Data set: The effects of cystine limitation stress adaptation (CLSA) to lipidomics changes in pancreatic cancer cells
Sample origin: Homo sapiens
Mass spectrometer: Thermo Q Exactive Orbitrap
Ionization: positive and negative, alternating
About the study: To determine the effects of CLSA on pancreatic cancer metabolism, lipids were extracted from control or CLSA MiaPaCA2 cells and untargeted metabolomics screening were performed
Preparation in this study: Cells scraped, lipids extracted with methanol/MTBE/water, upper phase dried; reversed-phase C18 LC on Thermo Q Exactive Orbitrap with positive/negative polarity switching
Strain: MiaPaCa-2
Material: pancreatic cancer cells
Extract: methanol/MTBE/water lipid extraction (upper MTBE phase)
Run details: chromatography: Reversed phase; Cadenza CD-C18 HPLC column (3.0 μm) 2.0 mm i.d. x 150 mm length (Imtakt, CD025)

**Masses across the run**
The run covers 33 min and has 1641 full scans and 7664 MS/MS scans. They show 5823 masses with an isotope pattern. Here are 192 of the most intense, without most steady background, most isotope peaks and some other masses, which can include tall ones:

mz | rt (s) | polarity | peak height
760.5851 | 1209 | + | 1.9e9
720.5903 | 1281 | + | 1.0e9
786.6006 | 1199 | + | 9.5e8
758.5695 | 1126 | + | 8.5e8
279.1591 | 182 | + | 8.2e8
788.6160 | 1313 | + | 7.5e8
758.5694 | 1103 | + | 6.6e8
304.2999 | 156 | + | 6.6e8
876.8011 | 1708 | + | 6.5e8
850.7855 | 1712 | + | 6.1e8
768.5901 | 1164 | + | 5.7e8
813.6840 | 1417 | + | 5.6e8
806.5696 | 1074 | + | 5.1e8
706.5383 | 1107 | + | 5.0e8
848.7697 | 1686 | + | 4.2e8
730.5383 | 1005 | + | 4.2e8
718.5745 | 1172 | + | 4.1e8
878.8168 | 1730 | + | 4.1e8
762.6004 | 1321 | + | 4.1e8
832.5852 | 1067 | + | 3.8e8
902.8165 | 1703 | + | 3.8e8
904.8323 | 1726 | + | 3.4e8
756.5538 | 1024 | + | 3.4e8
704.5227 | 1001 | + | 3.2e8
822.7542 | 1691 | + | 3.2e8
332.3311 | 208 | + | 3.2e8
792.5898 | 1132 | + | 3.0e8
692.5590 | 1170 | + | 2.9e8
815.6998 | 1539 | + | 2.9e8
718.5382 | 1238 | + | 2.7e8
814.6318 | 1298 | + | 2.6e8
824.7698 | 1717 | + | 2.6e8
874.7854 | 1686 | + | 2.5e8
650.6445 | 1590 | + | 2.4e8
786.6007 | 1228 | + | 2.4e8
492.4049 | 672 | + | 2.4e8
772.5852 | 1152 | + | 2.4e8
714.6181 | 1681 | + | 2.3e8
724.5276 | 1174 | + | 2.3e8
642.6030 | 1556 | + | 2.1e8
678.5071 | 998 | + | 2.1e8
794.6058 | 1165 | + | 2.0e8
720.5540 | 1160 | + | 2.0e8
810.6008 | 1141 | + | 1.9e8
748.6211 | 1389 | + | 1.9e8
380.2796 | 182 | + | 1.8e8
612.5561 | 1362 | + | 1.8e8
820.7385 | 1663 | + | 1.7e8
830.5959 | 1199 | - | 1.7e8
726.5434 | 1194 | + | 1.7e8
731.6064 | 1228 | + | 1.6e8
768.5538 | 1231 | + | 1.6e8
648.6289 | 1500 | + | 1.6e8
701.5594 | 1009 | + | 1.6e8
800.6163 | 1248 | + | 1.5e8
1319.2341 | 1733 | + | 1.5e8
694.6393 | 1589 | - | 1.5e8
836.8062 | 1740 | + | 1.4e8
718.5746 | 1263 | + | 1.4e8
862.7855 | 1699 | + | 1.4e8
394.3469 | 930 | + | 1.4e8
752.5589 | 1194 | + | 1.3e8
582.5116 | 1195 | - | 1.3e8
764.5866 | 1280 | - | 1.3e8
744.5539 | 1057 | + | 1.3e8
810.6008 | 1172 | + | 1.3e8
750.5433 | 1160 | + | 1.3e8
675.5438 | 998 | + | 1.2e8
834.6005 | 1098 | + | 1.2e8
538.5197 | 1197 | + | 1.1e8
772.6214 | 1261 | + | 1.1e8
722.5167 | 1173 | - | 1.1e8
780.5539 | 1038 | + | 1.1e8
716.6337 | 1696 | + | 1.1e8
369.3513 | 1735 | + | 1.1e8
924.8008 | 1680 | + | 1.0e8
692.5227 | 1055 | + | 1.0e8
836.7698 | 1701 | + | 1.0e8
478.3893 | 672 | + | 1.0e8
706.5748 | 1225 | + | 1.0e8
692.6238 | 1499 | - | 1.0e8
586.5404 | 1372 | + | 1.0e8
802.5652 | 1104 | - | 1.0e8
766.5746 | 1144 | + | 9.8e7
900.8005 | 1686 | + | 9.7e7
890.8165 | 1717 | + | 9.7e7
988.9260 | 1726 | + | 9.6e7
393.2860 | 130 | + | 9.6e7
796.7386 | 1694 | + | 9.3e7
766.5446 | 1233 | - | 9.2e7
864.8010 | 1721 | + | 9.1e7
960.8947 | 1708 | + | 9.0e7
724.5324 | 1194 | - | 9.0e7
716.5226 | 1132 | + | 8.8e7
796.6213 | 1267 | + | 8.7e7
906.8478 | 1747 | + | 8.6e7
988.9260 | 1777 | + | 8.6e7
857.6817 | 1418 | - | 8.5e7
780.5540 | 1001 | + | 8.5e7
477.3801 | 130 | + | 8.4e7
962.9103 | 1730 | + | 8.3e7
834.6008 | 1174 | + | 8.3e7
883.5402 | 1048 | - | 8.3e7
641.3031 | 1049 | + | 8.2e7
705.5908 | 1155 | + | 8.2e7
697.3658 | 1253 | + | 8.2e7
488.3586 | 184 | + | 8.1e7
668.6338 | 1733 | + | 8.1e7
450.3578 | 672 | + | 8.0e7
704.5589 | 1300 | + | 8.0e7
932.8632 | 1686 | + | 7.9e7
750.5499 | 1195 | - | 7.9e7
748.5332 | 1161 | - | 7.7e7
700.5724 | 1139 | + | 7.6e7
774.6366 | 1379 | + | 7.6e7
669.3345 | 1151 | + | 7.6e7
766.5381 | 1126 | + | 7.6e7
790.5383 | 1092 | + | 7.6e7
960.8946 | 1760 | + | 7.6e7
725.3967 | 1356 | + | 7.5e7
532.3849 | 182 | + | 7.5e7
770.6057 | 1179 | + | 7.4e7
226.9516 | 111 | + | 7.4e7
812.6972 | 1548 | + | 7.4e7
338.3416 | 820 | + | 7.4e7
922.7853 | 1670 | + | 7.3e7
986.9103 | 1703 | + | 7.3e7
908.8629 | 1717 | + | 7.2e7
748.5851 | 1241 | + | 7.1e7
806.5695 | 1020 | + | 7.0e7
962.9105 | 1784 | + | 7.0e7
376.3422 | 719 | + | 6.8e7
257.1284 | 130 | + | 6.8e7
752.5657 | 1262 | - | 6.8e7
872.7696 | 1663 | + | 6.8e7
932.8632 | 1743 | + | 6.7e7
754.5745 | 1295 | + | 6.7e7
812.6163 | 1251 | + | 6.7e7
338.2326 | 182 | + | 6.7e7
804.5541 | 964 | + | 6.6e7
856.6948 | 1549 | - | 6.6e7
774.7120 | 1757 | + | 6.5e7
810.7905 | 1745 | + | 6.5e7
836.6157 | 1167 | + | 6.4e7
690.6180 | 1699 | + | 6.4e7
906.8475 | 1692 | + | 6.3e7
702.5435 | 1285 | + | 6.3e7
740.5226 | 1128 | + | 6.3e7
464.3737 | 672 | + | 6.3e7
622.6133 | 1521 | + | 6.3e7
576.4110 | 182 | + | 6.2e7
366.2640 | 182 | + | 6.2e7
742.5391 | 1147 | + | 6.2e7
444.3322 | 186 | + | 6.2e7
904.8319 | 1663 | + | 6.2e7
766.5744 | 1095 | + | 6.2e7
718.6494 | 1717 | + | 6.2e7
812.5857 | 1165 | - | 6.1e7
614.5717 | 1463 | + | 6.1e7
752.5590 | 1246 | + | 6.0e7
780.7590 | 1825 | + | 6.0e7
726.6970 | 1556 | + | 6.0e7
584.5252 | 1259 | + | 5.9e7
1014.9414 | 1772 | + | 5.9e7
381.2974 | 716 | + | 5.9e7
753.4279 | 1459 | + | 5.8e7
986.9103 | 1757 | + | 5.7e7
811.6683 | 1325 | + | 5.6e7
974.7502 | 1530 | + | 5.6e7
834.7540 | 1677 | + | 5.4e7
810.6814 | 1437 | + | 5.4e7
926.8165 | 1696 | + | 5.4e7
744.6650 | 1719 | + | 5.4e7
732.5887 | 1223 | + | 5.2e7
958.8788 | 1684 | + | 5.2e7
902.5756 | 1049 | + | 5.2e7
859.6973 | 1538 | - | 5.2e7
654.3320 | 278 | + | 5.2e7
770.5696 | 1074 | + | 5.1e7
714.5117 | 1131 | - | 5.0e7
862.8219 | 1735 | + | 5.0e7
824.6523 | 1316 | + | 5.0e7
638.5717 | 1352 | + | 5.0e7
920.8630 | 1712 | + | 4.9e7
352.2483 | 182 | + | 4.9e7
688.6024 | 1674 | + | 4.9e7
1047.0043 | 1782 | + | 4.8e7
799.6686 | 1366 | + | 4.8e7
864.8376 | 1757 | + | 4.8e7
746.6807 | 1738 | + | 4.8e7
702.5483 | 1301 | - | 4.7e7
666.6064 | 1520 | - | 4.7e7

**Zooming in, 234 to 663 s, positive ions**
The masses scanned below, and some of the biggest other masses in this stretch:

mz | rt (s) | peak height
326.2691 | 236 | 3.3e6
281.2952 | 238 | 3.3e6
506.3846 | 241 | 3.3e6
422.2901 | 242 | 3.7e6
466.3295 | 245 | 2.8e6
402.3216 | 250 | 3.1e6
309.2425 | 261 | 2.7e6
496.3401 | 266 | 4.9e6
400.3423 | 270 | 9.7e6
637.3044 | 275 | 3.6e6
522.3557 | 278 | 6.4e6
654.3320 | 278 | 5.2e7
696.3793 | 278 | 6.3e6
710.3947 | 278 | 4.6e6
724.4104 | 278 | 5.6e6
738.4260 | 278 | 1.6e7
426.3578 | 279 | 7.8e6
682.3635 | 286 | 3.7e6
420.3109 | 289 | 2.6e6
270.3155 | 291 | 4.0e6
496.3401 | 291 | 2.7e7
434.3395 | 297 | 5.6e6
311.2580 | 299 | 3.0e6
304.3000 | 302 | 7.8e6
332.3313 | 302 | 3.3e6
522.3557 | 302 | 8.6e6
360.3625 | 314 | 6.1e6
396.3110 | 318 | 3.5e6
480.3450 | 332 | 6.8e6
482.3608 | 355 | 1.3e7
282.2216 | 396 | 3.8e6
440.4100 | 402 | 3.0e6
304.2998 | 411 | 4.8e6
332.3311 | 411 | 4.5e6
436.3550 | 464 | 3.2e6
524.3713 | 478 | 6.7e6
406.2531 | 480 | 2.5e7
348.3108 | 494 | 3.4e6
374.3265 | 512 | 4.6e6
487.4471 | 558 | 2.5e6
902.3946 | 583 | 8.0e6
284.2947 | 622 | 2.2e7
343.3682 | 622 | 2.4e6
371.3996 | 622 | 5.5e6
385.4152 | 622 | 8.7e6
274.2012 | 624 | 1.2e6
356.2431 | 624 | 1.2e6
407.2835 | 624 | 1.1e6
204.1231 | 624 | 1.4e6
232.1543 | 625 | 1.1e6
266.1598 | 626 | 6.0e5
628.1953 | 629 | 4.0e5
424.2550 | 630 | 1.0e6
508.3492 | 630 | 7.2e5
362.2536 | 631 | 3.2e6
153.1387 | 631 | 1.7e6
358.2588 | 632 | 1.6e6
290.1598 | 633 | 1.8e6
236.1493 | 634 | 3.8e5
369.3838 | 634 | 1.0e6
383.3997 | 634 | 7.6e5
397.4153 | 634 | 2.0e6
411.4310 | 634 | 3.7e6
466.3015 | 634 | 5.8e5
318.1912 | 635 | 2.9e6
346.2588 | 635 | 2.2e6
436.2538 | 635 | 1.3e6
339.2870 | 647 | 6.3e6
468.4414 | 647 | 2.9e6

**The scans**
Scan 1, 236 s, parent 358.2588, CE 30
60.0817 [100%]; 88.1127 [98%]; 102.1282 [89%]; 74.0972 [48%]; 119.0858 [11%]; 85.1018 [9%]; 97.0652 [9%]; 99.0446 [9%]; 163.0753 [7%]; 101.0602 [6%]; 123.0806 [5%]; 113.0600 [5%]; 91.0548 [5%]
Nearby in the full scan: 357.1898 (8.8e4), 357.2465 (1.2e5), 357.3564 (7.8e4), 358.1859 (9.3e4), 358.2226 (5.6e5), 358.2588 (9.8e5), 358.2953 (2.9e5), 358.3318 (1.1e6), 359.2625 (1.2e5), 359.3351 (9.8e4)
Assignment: Ion formula probably C19H36NO5+. Estimated probability 0.79. The spectrum may be mixed.

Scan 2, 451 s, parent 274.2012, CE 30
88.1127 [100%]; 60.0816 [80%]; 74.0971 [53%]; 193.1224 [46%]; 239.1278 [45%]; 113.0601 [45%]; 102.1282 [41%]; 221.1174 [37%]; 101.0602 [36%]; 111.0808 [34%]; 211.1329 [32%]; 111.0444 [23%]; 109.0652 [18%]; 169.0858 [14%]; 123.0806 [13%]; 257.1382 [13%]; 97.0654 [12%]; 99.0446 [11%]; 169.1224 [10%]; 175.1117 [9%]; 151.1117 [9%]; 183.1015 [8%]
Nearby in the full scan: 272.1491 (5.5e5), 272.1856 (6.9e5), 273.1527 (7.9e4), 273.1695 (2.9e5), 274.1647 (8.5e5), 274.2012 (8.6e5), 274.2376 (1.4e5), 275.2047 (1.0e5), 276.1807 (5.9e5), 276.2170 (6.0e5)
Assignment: Ion formula probably C14H28NO4+. Estimated probability 0.85. The spectrum may be mixed.

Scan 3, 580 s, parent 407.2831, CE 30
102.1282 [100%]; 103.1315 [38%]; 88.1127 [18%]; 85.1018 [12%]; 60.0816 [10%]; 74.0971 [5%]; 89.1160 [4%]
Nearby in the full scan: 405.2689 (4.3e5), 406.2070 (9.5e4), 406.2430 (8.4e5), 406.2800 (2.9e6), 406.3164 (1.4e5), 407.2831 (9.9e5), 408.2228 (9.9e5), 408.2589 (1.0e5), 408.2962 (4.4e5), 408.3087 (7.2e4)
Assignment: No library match. No formula scored well. Fragments with one fitting formula: 102.1282 C6H16N+, 88.1127 C5H14N+, 85.1018 C6H13+, 74.0971 C4H12N+, 60.0816 C3H10N+.

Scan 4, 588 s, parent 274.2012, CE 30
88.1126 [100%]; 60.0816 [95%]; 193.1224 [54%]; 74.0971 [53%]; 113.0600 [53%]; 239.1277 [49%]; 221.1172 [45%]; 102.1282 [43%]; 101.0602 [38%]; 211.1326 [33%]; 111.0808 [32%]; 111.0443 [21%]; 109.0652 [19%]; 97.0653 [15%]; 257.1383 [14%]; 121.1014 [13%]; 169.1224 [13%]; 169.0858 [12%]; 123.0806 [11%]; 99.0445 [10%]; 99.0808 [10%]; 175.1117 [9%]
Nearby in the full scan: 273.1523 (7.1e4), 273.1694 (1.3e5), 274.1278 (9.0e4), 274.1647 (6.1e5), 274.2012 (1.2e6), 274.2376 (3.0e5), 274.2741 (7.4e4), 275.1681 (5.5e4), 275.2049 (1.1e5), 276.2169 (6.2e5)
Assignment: Ion formula probably C14H28NO4+. Estimated probability 0.85.

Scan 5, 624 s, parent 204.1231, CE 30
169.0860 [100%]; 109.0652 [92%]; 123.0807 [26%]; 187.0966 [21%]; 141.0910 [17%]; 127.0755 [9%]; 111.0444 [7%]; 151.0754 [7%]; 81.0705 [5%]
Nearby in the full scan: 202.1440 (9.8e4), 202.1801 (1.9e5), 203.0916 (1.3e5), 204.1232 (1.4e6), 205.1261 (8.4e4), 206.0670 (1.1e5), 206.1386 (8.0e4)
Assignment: Peaks explained: 169.0860 C9H13O3+, 109.0652 C7H9O+. The ion is C9H18NO4+. Estimated probability 1.00.

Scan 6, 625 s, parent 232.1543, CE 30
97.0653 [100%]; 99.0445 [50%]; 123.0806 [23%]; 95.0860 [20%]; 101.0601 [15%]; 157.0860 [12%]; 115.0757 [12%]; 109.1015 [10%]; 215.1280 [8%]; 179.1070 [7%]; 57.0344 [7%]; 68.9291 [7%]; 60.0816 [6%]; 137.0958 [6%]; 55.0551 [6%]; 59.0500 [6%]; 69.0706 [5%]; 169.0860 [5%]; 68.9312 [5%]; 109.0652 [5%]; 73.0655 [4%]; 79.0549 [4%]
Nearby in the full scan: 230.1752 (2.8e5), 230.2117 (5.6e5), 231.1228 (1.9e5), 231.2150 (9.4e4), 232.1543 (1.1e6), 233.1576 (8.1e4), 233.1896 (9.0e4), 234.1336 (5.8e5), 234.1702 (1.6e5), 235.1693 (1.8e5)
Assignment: The ion is C11H22NO4+. Estimated probability 1.00.

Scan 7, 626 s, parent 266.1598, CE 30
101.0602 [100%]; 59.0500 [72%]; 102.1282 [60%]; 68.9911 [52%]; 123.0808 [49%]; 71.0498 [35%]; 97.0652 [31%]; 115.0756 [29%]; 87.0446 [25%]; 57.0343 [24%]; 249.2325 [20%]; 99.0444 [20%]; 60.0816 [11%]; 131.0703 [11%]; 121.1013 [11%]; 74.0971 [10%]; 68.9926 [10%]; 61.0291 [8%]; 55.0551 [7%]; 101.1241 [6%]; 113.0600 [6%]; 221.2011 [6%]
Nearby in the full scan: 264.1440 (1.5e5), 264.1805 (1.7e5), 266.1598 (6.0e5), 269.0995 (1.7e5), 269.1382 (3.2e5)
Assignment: Fragment formulas: 101.0602 C5H9O2+, 59.0500 C3H7O+. The ion is C11H24NO6+. Estimated probability 0.94.

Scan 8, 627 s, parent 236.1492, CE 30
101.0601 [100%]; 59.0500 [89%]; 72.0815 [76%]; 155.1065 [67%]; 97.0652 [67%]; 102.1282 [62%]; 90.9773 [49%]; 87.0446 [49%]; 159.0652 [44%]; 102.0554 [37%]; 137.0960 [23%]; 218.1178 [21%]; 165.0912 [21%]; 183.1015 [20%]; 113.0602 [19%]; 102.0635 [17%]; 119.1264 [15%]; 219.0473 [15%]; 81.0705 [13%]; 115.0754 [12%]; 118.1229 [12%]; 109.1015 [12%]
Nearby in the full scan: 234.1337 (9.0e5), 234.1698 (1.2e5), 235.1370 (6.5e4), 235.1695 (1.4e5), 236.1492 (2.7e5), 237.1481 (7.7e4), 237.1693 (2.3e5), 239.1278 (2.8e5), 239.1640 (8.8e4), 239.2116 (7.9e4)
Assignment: The ion is C10H22NO5+. Estimated probability 0.92.

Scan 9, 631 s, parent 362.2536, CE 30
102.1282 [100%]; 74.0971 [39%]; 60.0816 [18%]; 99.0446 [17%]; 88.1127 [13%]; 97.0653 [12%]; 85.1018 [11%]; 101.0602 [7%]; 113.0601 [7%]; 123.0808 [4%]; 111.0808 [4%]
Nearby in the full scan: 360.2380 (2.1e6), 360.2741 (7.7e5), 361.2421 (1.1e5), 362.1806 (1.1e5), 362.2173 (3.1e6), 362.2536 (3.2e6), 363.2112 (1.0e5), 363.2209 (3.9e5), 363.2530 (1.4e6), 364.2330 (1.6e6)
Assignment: Fragment formulas: 123.0808 C8H11O+, 113.0601 C6H9O2+, 101.0602 C5H9O2+, 99.0446 C5H7O2+, 97.0653 C6H9O+, 85.1018 C6H13+. The ion is C18H36NO6+. Estimated probability 0.92.

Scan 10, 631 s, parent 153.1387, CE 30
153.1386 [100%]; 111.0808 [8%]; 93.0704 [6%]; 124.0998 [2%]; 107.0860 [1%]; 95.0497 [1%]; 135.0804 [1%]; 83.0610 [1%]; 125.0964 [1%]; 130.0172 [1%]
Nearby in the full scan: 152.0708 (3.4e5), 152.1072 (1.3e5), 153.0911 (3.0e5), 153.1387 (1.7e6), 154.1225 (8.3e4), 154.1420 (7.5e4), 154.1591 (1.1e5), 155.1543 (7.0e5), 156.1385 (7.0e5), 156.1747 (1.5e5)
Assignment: Fragments: 107.0860 C8H11+, 93.0704 C7H9+, 83.0610 C4H7N2+. Ion formula probably C9H17N2+.

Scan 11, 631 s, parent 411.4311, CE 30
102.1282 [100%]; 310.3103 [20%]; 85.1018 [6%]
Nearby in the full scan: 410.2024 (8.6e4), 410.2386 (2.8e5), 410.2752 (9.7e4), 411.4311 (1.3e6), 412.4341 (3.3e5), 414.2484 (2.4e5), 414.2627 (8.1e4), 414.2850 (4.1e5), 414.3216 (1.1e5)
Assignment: Tentatively N-butyldocos-13-enamide, CCCCCCCCC=CCCCCCCCCCCCC(=O)NCCCC or a related isomer (C26H51NO, [M+NH4]+). Estimated probability 0.52.

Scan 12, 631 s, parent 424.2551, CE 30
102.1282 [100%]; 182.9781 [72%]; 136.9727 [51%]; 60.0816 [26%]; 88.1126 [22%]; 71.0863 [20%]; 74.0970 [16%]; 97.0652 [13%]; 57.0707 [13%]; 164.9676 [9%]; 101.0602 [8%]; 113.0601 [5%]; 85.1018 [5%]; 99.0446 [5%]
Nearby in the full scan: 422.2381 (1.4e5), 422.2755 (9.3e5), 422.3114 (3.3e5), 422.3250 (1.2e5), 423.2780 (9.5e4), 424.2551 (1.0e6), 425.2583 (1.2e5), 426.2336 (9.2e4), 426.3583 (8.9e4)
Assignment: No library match. No formula scored well. Fragments with one fitting formula: 102.1282 C6H16N+, 97.0652 C6H9O+, 88.1126 C5H14N+, 74.0970 C4H12N+, 71.0863 C5H11+.

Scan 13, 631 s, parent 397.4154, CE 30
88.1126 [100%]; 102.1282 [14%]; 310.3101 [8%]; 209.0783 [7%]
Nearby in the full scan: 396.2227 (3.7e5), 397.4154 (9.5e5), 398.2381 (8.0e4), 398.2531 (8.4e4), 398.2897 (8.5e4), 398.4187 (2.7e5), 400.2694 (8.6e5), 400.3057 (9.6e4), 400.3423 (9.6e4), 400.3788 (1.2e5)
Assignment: Ion formula probably C25H53N2O+. Estimated probability 0.70.

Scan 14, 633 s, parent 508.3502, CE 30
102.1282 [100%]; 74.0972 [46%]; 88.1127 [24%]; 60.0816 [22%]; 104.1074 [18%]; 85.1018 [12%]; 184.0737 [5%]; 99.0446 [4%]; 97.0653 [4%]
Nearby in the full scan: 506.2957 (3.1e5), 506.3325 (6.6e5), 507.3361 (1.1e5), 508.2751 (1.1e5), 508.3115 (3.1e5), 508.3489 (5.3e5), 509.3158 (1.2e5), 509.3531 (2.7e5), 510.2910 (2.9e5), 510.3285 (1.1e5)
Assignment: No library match. Formula candidates: C25H50NO9+, score 0.20. Fragments with one fitting formula: 104.1074 C5H14NO+, 102.1282 C6H16N+, 88.1127 C5H14N+, 74.0972 C4H12N+, 60.0816 C3H10N+. Commonly read as 104.1074 (choline), though other structures fit.

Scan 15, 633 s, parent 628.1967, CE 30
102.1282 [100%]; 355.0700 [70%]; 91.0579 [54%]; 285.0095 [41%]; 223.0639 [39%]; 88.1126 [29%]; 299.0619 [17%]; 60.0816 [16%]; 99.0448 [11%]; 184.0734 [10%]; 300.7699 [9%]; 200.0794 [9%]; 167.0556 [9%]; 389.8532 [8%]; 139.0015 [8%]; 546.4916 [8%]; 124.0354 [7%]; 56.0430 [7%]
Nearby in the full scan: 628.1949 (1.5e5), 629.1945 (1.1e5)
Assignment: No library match. No formula scored well. Fragments with one fitting formula: 102.1282 C6H16N+, 99.0448 C5H7O2+, 88.1126 C5H14N+, 60.0816 C3H10N+.

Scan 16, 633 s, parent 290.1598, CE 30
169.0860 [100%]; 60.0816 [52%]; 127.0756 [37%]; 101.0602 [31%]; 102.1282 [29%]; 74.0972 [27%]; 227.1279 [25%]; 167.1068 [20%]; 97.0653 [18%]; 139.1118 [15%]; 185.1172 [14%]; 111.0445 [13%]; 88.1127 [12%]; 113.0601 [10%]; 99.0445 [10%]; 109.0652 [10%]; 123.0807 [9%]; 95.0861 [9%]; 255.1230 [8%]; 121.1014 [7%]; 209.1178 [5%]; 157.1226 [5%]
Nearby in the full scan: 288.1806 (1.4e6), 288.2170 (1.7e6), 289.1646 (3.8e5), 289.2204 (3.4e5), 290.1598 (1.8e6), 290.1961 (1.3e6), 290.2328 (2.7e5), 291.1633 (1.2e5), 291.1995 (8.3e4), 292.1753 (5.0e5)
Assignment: The ion is C13H24NO6+. Estimated probability 0.95.

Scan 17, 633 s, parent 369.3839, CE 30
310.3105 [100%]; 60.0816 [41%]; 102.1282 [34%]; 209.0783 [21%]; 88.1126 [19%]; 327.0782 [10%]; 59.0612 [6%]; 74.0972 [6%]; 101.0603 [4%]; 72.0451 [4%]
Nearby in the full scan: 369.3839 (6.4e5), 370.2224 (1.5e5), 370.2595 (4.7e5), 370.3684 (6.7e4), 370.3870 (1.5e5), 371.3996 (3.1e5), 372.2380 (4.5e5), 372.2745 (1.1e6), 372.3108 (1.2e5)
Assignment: Likely formula C23H49N2O ([M]+, ion C23H49N2O+). Estimated probability 0.85.
Structure candidates for C23H49N2O [M]+, most likely first: 3-(heptadecanoylamino)propyl-trimethylazanium, CCCCCCCCCCCCCCCCC(=O)NCCC[N+](C)(C)C (14%); trimethyl-[2-(octadecanoylamino)ethyl]azanium, CCCCCCCCCCCCCCCCCC(=O)NCC[N+](C)(C)C (5%); something else (81%)

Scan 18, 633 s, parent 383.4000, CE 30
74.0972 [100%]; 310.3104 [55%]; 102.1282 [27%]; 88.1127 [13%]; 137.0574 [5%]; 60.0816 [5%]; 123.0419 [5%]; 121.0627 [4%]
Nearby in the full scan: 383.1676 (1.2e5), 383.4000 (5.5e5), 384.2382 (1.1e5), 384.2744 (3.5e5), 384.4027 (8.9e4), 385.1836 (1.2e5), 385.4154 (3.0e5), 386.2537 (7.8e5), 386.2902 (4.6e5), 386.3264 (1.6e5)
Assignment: Ion formula probably C24H51N2O+. Estimated probability 0.60.

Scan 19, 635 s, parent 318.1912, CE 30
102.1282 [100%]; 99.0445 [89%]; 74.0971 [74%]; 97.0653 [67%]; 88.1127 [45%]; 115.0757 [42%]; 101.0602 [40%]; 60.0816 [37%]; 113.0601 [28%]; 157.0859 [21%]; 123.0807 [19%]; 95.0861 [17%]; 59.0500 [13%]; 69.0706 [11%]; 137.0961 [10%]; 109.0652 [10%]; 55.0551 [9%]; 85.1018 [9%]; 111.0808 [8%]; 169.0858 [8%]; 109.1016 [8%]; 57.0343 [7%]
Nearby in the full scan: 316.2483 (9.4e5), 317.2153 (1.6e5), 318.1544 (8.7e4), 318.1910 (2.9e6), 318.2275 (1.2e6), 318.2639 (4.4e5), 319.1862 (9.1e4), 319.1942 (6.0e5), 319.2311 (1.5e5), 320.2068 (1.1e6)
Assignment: Assigned ions: 115.0757 C6H11O2+, 99.0445 C5H7O2+, 97.0653 C6H9O+. The ion is C15H28NO6+. Estimated probability 0.94.

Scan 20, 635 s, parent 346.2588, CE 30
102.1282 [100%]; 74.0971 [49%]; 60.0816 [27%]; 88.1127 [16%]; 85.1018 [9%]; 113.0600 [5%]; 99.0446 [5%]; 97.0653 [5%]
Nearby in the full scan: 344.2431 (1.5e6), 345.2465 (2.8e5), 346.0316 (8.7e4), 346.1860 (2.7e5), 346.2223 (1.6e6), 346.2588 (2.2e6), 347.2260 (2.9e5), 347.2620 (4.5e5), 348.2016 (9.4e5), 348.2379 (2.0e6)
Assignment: Ion formula probably C18H36NO5+. Estimated probability 0.80.

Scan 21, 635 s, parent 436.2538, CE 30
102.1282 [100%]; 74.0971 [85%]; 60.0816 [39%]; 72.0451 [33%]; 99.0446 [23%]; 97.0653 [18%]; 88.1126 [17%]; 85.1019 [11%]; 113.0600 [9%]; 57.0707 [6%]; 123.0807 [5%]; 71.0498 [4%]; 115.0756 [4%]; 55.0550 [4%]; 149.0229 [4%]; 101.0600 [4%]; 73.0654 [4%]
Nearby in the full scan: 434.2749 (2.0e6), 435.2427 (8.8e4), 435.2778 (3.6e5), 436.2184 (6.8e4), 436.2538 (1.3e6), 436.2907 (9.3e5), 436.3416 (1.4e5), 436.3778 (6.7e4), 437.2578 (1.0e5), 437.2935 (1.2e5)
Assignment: Ion formula probably C20H38NO9+. This spectrum alone may not be enough to confirm it. Estimated probability 0.66. The spectrum may be mixed.

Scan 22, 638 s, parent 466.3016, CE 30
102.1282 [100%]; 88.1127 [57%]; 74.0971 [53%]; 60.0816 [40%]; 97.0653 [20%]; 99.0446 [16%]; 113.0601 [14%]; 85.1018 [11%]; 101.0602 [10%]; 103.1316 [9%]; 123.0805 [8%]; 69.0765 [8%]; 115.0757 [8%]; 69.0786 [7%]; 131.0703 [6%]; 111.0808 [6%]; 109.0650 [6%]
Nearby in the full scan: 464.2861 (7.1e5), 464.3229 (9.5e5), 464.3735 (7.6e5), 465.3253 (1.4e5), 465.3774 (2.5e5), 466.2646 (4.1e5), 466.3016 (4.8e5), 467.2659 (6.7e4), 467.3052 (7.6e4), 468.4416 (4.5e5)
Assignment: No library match. Formula candidates: C22H44NO9+, score 0.77. Fragments with one fitting formula: 102.1282 C6H16N+, 99.0446 C5H7O2+, 97.0653 C6H9O+, 88.1127 C5H14N+, 74.0971 C4H12N+.

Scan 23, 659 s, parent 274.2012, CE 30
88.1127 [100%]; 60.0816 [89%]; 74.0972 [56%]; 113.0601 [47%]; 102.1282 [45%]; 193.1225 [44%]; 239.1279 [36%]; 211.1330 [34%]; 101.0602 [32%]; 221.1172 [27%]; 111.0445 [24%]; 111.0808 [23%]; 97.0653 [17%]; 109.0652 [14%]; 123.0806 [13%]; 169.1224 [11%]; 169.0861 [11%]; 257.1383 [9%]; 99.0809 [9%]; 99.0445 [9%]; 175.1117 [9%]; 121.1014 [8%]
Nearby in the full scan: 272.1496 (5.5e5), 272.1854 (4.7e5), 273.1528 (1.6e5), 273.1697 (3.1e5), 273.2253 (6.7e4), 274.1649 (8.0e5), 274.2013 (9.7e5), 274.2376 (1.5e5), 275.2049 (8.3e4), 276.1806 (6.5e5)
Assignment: Ion formula probably C14H28NO4+. Estimated probability 0.85.

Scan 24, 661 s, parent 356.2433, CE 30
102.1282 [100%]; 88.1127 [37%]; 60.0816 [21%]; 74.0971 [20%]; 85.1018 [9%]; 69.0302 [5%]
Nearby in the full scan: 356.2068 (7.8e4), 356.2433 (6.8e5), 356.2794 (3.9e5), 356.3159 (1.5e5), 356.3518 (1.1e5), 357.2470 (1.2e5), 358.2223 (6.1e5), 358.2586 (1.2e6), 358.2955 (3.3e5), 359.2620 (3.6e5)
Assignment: Fragment formulas: 102.1282 C6H16N+, 88.1127 C5H14N+. Ion formula probably C19H34NO5+. Estimated probability 0.87. The spectrum may be mixed.
Structure candidates for C19H30O5 [M+NH4]+, most likely first: Dodecyl gallate, CCCCCCCCCCCCOC(=O)c1cc(O)c(O)c(O)c1 (18%); something else (82%)

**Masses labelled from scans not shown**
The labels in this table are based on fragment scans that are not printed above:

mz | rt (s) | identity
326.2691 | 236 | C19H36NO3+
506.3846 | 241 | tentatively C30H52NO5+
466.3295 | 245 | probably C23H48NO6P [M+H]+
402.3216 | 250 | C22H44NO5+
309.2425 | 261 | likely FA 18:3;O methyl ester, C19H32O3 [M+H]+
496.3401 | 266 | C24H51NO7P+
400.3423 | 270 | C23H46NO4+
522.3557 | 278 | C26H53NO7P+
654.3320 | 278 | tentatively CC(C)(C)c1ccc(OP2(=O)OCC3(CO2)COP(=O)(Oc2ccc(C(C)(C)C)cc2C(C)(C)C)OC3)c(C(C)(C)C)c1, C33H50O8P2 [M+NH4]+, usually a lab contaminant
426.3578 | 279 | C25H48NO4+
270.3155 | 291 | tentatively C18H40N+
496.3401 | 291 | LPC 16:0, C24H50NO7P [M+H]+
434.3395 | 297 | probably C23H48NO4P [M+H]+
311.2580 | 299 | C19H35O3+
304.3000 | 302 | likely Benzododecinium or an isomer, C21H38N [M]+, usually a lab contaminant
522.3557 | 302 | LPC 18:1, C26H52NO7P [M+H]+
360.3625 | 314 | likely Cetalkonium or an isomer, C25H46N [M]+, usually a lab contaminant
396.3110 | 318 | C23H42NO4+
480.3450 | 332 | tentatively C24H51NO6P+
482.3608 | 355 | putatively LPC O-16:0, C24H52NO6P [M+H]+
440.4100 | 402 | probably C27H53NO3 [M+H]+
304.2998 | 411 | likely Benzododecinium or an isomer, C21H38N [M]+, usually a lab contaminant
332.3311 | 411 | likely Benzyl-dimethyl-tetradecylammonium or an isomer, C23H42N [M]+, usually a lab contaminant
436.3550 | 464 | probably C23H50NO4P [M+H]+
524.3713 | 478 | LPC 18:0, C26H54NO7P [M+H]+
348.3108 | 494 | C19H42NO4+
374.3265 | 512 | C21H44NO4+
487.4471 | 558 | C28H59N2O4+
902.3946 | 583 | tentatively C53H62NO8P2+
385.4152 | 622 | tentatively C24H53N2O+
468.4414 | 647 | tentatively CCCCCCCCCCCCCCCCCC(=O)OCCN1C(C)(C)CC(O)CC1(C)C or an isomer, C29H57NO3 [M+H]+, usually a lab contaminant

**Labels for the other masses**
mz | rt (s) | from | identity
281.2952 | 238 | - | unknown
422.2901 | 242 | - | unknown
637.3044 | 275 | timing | probably [M+H]+ of the molecule that gives 654.3320 (C33H50O8P2), usually a lab contaminant
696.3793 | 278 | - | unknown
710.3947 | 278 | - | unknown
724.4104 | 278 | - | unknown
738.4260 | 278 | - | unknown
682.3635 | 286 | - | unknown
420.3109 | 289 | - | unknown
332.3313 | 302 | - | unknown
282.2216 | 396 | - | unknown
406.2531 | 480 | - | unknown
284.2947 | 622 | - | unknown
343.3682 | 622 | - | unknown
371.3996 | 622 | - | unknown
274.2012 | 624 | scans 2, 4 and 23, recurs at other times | tentatively C14H28NO4+ (the spectrum may be mixed) (perhaps background, or a peak's tail)
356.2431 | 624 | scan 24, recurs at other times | tentatively C19H34NO5+ (the spectrum may be mixed) (perhaps background, or a peak's tail)
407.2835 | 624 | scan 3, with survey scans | probably an isotope peak of 406.2801
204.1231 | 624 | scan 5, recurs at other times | C9H18NO4+ (perhaps background, or a peak's tail)
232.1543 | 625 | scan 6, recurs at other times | C11H22NO4+ (perhaps background, or a peak's tail)
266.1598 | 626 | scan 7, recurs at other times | C11H24NO6+ (perhaps background, or a peak's tail)
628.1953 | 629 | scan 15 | unknown
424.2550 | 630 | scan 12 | unknown
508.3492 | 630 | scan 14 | unknown
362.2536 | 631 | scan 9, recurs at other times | C18H36NO6+ (perhaps background, or a peak's tail)
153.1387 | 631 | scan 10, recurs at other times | tentatively C9H17N2+ (perhaps background, or a peak's tail)
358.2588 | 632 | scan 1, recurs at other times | tentatively C19H36NO5+ (the spectrum may be mixed) (perhaps background, or a peak's tail)
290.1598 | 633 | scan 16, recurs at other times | C13H24NO6+ (perhaps background, or a peak's tail)
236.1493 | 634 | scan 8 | C10H22NO5+
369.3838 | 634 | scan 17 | probably C23H49N2O [M]+
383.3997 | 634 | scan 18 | tentatively C24H51N2O+
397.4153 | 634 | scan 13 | tentatively C25H53N2O+
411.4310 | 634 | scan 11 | tentatively N-butyldocos-13-enamide or an isomer, C26H51NO [M+NH4]+, usually a lab contaminant
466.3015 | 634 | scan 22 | unknown
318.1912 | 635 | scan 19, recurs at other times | C15H28NO6+ (perhaps background, or a peak's tail)
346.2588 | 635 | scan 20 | tentatively C18H36NO5+
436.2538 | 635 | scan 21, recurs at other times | tentatively C20H38NO9+ (the spectrum may be mixed) (perhaps background, or a peak's tail)
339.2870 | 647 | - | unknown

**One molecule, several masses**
- At 278 s, 2 masses probably come from one molecule, tentatively CC(C)(C)c1ccc(OP2(=O)OCC3(CO2)COP(=O)(Oc2ccc(C(C)(C)C)cc2C(C)(C)C)OC3)c(C(C)(C)C)c1 (C33H50O8P2), usually a lab contaminant: 654.3320 [M+NH4]+ and 637.3044 [M+H]+.